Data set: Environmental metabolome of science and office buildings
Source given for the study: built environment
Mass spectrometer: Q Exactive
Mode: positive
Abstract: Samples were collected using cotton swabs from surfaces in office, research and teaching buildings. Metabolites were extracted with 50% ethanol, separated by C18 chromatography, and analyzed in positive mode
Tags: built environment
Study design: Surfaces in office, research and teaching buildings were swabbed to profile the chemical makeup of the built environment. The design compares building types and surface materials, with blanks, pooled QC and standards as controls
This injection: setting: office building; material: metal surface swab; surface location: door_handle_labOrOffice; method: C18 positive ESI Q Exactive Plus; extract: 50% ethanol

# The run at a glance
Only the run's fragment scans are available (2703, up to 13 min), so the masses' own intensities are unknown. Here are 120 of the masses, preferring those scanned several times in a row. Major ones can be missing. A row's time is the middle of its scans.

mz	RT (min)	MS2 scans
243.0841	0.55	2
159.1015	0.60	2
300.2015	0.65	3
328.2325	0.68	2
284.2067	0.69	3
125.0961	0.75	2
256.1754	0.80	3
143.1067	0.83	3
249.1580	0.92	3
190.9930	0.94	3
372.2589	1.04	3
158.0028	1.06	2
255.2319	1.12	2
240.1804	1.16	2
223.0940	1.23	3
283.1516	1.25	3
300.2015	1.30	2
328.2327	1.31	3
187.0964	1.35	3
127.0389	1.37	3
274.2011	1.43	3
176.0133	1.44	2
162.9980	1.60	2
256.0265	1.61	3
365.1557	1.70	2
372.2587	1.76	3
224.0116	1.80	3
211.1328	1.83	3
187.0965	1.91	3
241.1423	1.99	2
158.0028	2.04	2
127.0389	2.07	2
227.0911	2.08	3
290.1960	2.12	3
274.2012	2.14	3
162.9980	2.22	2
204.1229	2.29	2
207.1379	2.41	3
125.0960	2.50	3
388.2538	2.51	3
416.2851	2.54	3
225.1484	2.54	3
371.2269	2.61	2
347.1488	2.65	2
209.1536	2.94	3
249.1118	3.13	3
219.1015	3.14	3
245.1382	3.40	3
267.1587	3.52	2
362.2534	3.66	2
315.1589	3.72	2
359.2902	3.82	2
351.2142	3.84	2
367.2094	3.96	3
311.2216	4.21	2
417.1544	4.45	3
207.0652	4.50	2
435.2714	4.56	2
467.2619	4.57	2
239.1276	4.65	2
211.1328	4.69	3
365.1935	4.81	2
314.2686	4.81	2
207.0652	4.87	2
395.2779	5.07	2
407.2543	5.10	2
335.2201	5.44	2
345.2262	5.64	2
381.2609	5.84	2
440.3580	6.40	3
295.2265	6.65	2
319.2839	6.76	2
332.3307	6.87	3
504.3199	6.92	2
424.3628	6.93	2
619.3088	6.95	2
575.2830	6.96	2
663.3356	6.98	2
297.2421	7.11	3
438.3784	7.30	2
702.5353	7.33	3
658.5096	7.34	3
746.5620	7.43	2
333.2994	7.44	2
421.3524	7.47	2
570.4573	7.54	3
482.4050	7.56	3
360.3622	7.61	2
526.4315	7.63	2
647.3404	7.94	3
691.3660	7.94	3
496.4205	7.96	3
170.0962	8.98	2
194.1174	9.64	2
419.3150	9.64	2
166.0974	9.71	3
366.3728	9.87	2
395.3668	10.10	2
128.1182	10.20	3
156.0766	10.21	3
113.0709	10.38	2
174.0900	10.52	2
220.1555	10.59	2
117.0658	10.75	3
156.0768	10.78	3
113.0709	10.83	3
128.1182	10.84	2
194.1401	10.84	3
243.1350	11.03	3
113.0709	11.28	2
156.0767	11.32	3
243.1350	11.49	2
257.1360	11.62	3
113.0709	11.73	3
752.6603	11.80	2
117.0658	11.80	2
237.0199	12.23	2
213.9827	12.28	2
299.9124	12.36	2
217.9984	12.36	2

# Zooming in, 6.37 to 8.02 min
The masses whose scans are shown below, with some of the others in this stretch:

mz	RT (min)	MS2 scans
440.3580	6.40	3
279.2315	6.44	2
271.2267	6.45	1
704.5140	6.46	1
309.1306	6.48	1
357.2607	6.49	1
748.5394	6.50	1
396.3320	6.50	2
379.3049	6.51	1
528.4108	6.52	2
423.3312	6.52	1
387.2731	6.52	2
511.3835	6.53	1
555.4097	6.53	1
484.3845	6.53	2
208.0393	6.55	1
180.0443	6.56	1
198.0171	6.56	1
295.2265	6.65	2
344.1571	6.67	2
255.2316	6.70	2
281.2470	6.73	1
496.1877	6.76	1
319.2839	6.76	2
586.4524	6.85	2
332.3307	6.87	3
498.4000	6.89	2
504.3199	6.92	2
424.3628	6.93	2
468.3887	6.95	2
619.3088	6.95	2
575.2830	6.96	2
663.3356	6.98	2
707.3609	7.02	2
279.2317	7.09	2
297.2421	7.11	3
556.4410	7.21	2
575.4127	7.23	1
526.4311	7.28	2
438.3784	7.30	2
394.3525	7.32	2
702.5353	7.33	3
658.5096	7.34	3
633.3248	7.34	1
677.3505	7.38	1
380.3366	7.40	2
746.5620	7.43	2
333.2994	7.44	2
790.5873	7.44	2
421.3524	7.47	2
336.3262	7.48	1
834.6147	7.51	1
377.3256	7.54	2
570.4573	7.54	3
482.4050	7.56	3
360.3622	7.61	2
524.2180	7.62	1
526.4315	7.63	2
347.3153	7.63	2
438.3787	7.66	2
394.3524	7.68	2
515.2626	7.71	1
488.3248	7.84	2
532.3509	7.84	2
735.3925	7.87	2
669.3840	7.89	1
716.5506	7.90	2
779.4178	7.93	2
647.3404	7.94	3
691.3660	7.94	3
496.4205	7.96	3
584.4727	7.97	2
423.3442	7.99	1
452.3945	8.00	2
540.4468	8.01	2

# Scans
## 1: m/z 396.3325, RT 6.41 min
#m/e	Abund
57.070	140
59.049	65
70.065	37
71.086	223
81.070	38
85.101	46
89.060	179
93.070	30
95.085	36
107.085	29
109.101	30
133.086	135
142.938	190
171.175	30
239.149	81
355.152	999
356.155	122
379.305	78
The ion is C20H46NO6+. Much of the strong signal is not assigned to this ion.

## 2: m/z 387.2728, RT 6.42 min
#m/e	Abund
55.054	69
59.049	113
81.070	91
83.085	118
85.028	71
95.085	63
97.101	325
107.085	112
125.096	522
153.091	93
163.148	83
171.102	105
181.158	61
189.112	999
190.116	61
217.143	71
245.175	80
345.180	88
Likely formula C21H38O6 ([M+H]+, ion C21H39O6+).

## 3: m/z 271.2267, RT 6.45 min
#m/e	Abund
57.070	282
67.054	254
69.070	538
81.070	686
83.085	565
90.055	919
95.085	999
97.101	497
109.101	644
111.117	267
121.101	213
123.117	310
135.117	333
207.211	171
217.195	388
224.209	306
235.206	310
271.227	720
Neutral losses: 2 H2O to 235.206, 3 H2O to 217.195, CH2O2 + H2O to 207.211. Likely formula C16H30O3 ([M+H]+, ion C16H31O3+).

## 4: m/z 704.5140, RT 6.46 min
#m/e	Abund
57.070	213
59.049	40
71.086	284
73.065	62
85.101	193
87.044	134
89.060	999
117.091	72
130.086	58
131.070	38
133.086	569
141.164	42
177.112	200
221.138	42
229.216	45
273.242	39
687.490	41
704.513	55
Tentatively CCCCCCCCCCOCCOCCOCCOCCOCCOCCOCCOCCOCCOCCOCCOCCO or a related isomer (C34H70O13, [M+NH4]+).

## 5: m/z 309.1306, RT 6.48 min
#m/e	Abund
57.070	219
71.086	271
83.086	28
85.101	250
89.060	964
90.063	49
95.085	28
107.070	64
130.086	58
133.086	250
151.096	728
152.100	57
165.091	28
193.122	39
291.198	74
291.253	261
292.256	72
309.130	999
Likely formula C14H22O6 ([M+Na]+, ion C14H22NaO6+). Another ion of the same compound would help confirm this.

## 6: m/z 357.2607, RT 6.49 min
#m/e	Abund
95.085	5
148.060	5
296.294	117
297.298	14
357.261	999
Tentative composition C18H38NaO5+. This scan alone may not settle the call.

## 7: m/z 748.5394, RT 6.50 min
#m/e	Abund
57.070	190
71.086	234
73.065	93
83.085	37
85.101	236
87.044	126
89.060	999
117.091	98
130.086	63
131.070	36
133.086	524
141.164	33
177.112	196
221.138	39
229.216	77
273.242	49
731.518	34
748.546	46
Tentatively CCCCCCCCCCOCCOCCOCCOCCOCCOCCOCCOCCOCCOCCOCCOCCOCCO or a related isomer (C36H74O14, [M+NH4]+). Class: Organooxygen compounds.

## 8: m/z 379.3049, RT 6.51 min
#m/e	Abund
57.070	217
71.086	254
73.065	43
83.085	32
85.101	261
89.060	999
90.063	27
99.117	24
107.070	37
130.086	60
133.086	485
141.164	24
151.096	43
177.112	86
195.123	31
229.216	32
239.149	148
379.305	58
Tentatively 2-[2-[2-[2-(2-decoxyethoxy)ethoxy]ethoxy]ethoxy]ethanol, CCCCCCCCCCOCCOCCOCCOCCOCCO or a related isomer (C20H42O6, [M+H]+). Class: Organooxygen compounds.

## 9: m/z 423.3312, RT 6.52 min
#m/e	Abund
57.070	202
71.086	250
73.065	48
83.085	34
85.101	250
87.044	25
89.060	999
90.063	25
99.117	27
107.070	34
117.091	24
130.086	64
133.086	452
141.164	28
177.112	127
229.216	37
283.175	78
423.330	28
Tentatively CCCCCCCCCCOCCOCCOCCOCCOCCOCCO or a related isomer (C22H46O7, [M+H]+). Class: Organooxygen compounds.

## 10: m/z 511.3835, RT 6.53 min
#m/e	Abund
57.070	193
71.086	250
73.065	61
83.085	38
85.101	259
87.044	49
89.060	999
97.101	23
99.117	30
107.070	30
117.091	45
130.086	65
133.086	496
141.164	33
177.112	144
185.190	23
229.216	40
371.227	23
Tentatively CCCCCCCCCCOCCOCCOCCOCCOCCOCCOCCOCCO or a related isomer (C26H54O9, [M+H]+).

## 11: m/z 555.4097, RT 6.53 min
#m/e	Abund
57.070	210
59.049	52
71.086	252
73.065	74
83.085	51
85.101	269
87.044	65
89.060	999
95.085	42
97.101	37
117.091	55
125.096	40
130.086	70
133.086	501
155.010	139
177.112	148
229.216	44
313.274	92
Tentatively CCCCCCCCCCOCCOCCOCCOCCOCCOCCOCCOCCOCCO or a related isomer (C28H58O10, [M+H]+). Class: Organooxygen compounds.

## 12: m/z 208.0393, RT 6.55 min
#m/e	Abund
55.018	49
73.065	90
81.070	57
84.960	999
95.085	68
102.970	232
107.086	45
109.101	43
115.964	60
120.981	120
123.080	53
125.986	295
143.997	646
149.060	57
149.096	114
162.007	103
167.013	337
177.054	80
Reads as calcium adduct ion (CaC7H10N3O2+). This scan alone may not settle the call.

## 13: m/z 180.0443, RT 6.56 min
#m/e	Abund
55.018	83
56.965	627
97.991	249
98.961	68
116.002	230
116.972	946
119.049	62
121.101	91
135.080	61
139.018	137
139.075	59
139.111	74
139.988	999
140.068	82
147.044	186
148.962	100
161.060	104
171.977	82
Fragments with one fitting formula: 55.018 C3H3O+.

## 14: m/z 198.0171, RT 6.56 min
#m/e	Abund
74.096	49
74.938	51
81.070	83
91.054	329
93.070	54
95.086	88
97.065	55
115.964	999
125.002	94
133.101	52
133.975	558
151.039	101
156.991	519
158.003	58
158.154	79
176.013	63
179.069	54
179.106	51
Not annotated.

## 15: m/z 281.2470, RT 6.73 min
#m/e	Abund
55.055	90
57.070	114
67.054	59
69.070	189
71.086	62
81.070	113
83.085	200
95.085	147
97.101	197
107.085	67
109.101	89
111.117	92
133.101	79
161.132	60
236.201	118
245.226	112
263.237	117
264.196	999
Neutral losses: H2O to 263.237, 2 H2O to 245.226. The ion is C18H33O2+. Class: Fatty Acyls.

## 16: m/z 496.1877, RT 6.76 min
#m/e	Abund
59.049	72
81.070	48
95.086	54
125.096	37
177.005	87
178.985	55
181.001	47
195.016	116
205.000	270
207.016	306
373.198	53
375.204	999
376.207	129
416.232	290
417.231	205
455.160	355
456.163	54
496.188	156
Neutral losses: SO3 to 416.232. Fragments with one fitting formula: 95.086 C7H11+, 59.049 C3H7O+.

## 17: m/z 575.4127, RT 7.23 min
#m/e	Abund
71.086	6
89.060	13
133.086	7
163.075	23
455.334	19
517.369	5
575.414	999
Tentatively CCCCCCCCCCCCCOCCOCCOCCOCCOCCOCCOCCOCCO or a related isomer (C29H60O9, [M+Na]+). Class: Organooxygen compounds. Another ion of the same compound would help confirm this.

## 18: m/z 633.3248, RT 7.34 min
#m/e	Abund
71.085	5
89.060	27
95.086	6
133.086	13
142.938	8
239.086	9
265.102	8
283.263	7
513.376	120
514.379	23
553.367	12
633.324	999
Neutral losses: SO3 to 553.367. Fragments with one fitting formula: 133.086 C6H13O3+, 95.086 C7H11+, 89.060 C4H9O2+. Possible markers: 89.060 (polyethylene glycol unit).

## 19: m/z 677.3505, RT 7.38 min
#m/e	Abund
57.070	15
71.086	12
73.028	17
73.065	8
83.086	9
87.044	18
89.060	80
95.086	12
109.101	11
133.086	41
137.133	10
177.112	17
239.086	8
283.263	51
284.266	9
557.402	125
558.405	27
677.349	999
Fragments with one fitting formula: 133.086 C6H13O3+, 89.060 C4H9O2+, 87.044 C4H7O2+, 73.028 C3H5O2+, 57.070 C4H9+. Possible markers: 133.086 (polyethylene glycol unit), 89.060 (polyethylene glycol unit).

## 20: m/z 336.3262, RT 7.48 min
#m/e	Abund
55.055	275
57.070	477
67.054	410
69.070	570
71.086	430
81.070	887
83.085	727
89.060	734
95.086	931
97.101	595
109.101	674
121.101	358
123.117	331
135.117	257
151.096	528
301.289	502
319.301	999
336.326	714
Neutral losses: NH3 to 319.301, H2O + NH3 to 301.289. Tentative composition C22H42NO+.

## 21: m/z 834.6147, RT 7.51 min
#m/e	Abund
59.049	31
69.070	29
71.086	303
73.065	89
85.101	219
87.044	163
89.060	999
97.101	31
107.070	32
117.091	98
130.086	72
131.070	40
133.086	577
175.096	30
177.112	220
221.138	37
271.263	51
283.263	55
Tentatively CCCCCCCCCCCCCOCCOCCOCCOCCOCCOCCOCCOCCOCCOCCOCCOCCOCCOCCO or a related isomer (C41H84O15, [M+NH4]+).
Candidates for C41H84O15 [M+NH4]+, with the chance of each: CCCCCCCCCCCCCOCCOCCOCCOCCOCCOCCOCCOCCOCCOCCOCCOCCOCCOCCO (41%) | CC(C)CCCCCCCCCCOCCOCCOCCOCCOCCOCCOCCOCCOCCOCCOCCOCCOCCOCCO (13%) | something else (46%)

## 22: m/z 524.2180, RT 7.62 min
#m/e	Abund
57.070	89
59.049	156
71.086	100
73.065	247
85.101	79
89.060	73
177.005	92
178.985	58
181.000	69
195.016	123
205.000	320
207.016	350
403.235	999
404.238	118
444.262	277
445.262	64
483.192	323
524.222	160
Neutral losses: SO3 to 444.262. Fragments with one fitting formula: 85.101 C6H13+, 73.065 C4H9O+, 71.086 C5H11+, 59.049 C3H7O+, 57.070 C4H9+.

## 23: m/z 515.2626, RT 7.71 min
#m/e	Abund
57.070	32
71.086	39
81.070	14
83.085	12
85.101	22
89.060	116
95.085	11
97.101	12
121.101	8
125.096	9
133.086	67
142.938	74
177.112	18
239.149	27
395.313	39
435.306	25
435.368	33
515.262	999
Neutral losses: SO3 to 435.306. Fragments with one fitting formula: 133.086 C6H13O3+, 89.060 C4H9O2+, 85.101 C6H13+, 71.086 C5H11+, 57.070 C4H9+. Possible markers: 133.086 (polyethylene glycol unit), 89.060 (polyethylene glycol unit).

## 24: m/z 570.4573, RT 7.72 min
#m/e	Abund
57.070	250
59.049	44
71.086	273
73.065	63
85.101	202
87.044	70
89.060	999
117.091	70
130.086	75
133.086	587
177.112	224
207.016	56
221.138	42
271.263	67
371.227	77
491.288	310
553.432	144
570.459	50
Neutral losses: NH3 to 553.432. Likely formula C29H60O9 ([M+NH4]+, ion C29H64NO9+). Class: Organooxygen compounds.
Candidates for C29H60O9 [M+NH4]+, with the chance of each: CCCCCCCCCCCCCOCCOCCOCCOCCOCCOCCOCCOCCO (22%) | CCCCCCCCCCCC(C)OCCOCCOCCOCCOCCOCCOCCOCCO (15%) | something else (63%)

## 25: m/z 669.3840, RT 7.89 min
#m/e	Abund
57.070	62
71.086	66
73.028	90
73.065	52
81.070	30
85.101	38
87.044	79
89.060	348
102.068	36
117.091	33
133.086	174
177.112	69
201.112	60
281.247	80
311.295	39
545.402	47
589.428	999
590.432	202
Neutral losses: SO3 to 589.428. Tentative composition C30H62NaO12S+. Another ion of the same compound would help confirm this.

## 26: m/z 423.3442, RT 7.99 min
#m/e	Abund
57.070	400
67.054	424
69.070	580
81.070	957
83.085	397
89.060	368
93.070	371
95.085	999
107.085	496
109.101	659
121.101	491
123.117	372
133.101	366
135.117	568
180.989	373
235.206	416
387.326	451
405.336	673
Fragments with one fitting formula: 135.117 C10H15+, 109.101 C8H13+, 95.085 C7H11+, 81.070 C6H9+, 69.070 C5H9+.

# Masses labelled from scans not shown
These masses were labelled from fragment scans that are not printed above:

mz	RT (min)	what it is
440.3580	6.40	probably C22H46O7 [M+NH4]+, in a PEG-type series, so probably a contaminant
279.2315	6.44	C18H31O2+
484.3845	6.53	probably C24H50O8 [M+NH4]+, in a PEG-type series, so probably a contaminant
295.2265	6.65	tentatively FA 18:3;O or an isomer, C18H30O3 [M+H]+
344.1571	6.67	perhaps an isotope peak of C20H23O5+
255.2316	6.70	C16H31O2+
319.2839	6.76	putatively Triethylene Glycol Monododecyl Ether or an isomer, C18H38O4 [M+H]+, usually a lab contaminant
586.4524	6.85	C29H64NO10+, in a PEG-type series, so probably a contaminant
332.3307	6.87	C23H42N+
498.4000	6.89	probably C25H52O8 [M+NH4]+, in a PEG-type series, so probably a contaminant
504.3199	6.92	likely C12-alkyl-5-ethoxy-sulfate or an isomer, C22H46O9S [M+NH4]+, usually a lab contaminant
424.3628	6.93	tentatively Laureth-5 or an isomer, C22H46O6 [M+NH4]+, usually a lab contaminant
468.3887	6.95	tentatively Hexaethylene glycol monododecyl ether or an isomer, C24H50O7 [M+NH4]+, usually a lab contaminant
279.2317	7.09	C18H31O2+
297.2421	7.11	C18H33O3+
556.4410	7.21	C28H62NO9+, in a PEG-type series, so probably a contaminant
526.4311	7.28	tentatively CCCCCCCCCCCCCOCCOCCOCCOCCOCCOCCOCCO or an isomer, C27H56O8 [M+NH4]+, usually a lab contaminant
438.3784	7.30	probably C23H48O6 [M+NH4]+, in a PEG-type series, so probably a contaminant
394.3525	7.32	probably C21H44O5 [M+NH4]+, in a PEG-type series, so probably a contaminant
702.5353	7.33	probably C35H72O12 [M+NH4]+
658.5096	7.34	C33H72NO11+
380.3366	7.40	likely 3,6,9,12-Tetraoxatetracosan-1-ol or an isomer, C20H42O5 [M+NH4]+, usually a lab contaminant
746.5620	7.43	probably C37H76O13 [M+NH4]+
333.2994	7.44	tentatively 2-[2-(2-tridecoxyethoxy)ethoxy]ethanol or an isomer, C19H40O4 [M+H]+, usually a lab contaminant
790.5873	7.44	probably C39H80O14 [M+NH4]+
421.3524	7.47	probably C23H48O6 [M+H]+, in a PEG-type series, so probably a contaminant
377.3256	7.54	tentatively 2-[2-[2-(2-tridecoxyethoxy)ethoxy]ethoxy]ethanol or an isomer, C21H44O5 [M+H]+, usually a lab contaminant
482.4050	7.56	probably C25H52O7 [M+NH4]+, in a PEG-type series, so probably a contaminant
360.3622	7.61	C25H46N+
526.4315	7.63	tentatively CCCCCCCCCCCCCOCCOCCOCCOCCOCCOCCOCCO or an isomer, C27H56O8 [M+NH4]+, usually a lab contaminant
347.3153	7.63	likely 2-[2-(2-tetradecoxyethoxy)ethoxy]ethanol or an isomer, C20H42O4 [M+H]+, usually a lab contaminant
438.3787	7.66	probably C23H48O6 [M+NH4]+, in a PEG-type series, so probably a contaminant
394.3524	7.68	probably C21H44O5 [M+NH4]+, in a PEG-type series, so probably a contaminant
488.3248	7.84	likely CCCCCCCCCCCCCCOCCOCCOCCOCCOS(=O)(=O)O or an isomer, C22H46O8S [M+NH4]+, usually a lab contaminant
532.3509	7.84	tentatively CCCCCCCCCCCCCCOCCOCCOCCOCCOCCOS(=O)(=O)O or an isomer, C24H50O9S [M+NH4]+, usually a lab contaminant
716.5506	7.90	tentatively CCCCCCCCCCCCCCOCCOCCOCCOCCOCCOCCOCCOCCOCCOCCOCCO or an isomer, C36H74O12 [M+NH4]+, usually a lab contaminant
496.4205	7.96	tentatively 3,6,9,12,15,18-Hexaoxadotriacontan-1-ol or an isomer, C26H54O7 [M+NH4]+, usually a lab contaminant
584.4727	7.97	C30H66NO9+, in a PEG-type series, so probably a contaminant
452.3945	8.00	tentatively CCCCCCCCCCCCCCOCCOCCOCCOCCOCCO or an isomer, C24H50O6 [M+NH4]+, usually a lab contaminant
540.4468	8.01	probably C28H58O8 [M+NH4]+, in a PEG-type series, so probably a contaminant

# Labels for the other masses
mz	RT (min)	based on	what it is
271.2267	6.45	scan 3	probably C16H30O3 [M+H]+
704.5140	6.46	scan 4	tentatively CCCCCCCCCCOCCOCCOCCOCCOCCOCCOCCOCCOCCOCCOCCOCCO or an isomer, C34H70O13 [M+NH4]+, usually a lab contaminant
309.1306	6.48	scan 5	probably C14H22O6 [M+Na]+
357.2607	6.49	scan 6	tentatively C18H38NaO5+
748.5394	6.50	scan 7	tentatively CCCCCCCCCCOCCOCCOCCOCCOCCOCCOCCOCCOCCOCCOCCOCCOCCO or an isomer, C36H74O14 [M+NH4]+, usually a lab contaminant
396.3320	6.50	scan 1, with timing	probably [M+NH4]+ of the molecule that gives 379.3049 (C20H42O6), usually a lab contaminant
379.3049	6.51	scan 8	tentatively 2-[2-[2-[2-(2-decoxyethoxy)ethoxy]ethoxy]ethoxy]ethanol or an isomer, C20H42O6 [M+H]+, usually a lab contaminant
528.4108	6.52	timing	probably [M+NH4]+ of the molecule that gives 511.3835 (tentatively CCCCCCCCCCOCCOCCOCCOCCOCCOCCOCCOCCO or an isomer), usually a lab contaminant
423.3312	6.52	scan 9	tentatively CCCCCCCCCCOCCOCCOCCOCCOCCOCCO or an isomer, C22H46O7 [M+H]+, usually a lab contaminant
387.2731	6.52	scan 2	probably C21H38O6 [M+H]+
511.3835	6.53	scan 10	tentatively CCCCCCCCCCOCCOCCOCCOCCOCCOCCOCCOCCO or an isomer, C26H54O9 [M+H]+, usually a lab contaminant
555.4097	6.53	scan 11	tentatively CCCCCCCCCCOCCOCCOCCOCCOCCOCCOCCOCCOCCO or an isomer, C28H58O10 [M+H]+, usually a lab contaminant
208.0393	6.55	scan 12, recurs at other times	probably a calcium adduct ion (perhaps background, or a peak's tail)
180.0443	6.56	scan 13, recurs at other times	unlabelled (perhaps background, or a peak's tail)
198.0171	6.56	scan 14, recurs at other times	unlabelled (perhaps background, or a peak's tail)
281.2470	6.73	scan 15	C18H33O2+
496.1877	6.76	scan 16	unlabelled
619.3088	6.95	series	probably a PEG-type polymer or detergent, one of a series with steps of C2H4O
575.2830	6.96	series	probably a PEG-type polymer or detergent, one of a series with steps of C2H4O
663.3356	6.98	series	probably a PEG-type polymer or detergent, one of a series with steps of C2H4O
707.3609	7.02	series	probably a PEG-type polymer or detergent, one of a series with steps of C2H4O
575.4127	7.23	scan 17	tentatively CCCCCCCCCCCCCOCCOCCOCCOCCOCCOCCOCCOCCO or an isomer, C29H60O9 [M+Na]+, usually a lab contaminant
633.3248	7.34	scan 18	unlabelled
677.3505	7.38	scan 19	unlabelled
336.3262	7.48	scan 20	tentatively C22H42NO+
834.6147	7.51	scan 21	tentatively CCCCCCCCCCCCCOCCOCCOCCOCCOCCOCCOCCOCCOCCOCCOCCOCCOCCOCCO or an isomer, C41H84O15 [M+NH4]+, usually a lab contaminant
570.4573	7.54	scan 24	probably C29H60O9 [M+NH4]+, in a PEG-type series, so probably a contaminant
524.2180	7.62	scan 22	unlabelled
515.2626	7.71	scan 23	unlabelled
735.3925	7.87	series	probably a PEG-type polymer or detergent, one of a series with steps of C2H4O
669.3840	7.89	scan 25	tentatively C30H62NaO12S+
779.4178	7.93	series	probably a PEG-type polymer or detergent, one of a series with steps of C2H4O
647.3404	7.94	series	probably a PEG-type polymer or detergent, one of a series with steps of C2H4O
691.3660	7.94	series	probably a PEG-type polymer or detergent, one of a series with steps of C2H4O
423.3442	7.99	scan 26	unlabelled

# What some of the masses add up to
- At 6.51 min, 2 masses probably come from one molecule, tentatively 2-[2-[2-[2-(2-decoxyethoxy)ethoxy]ethoxy]ethoxy]ethanol or an isomer (C20H42O6), usually a lab contaminant: 379.3049 [M+H]+ and 396.3320 [M+NH4]+.
- At 6.53 min, 2 masses probably come from one molecule, tentatively CCCCCCCCCCOCCOCCOCCOCCOCCOCCOCCOCCO or an isomer (C26H54O9), usually a lab contaminant: 511.3835 [M+H]+ and 528.4108 [M+NH4]+.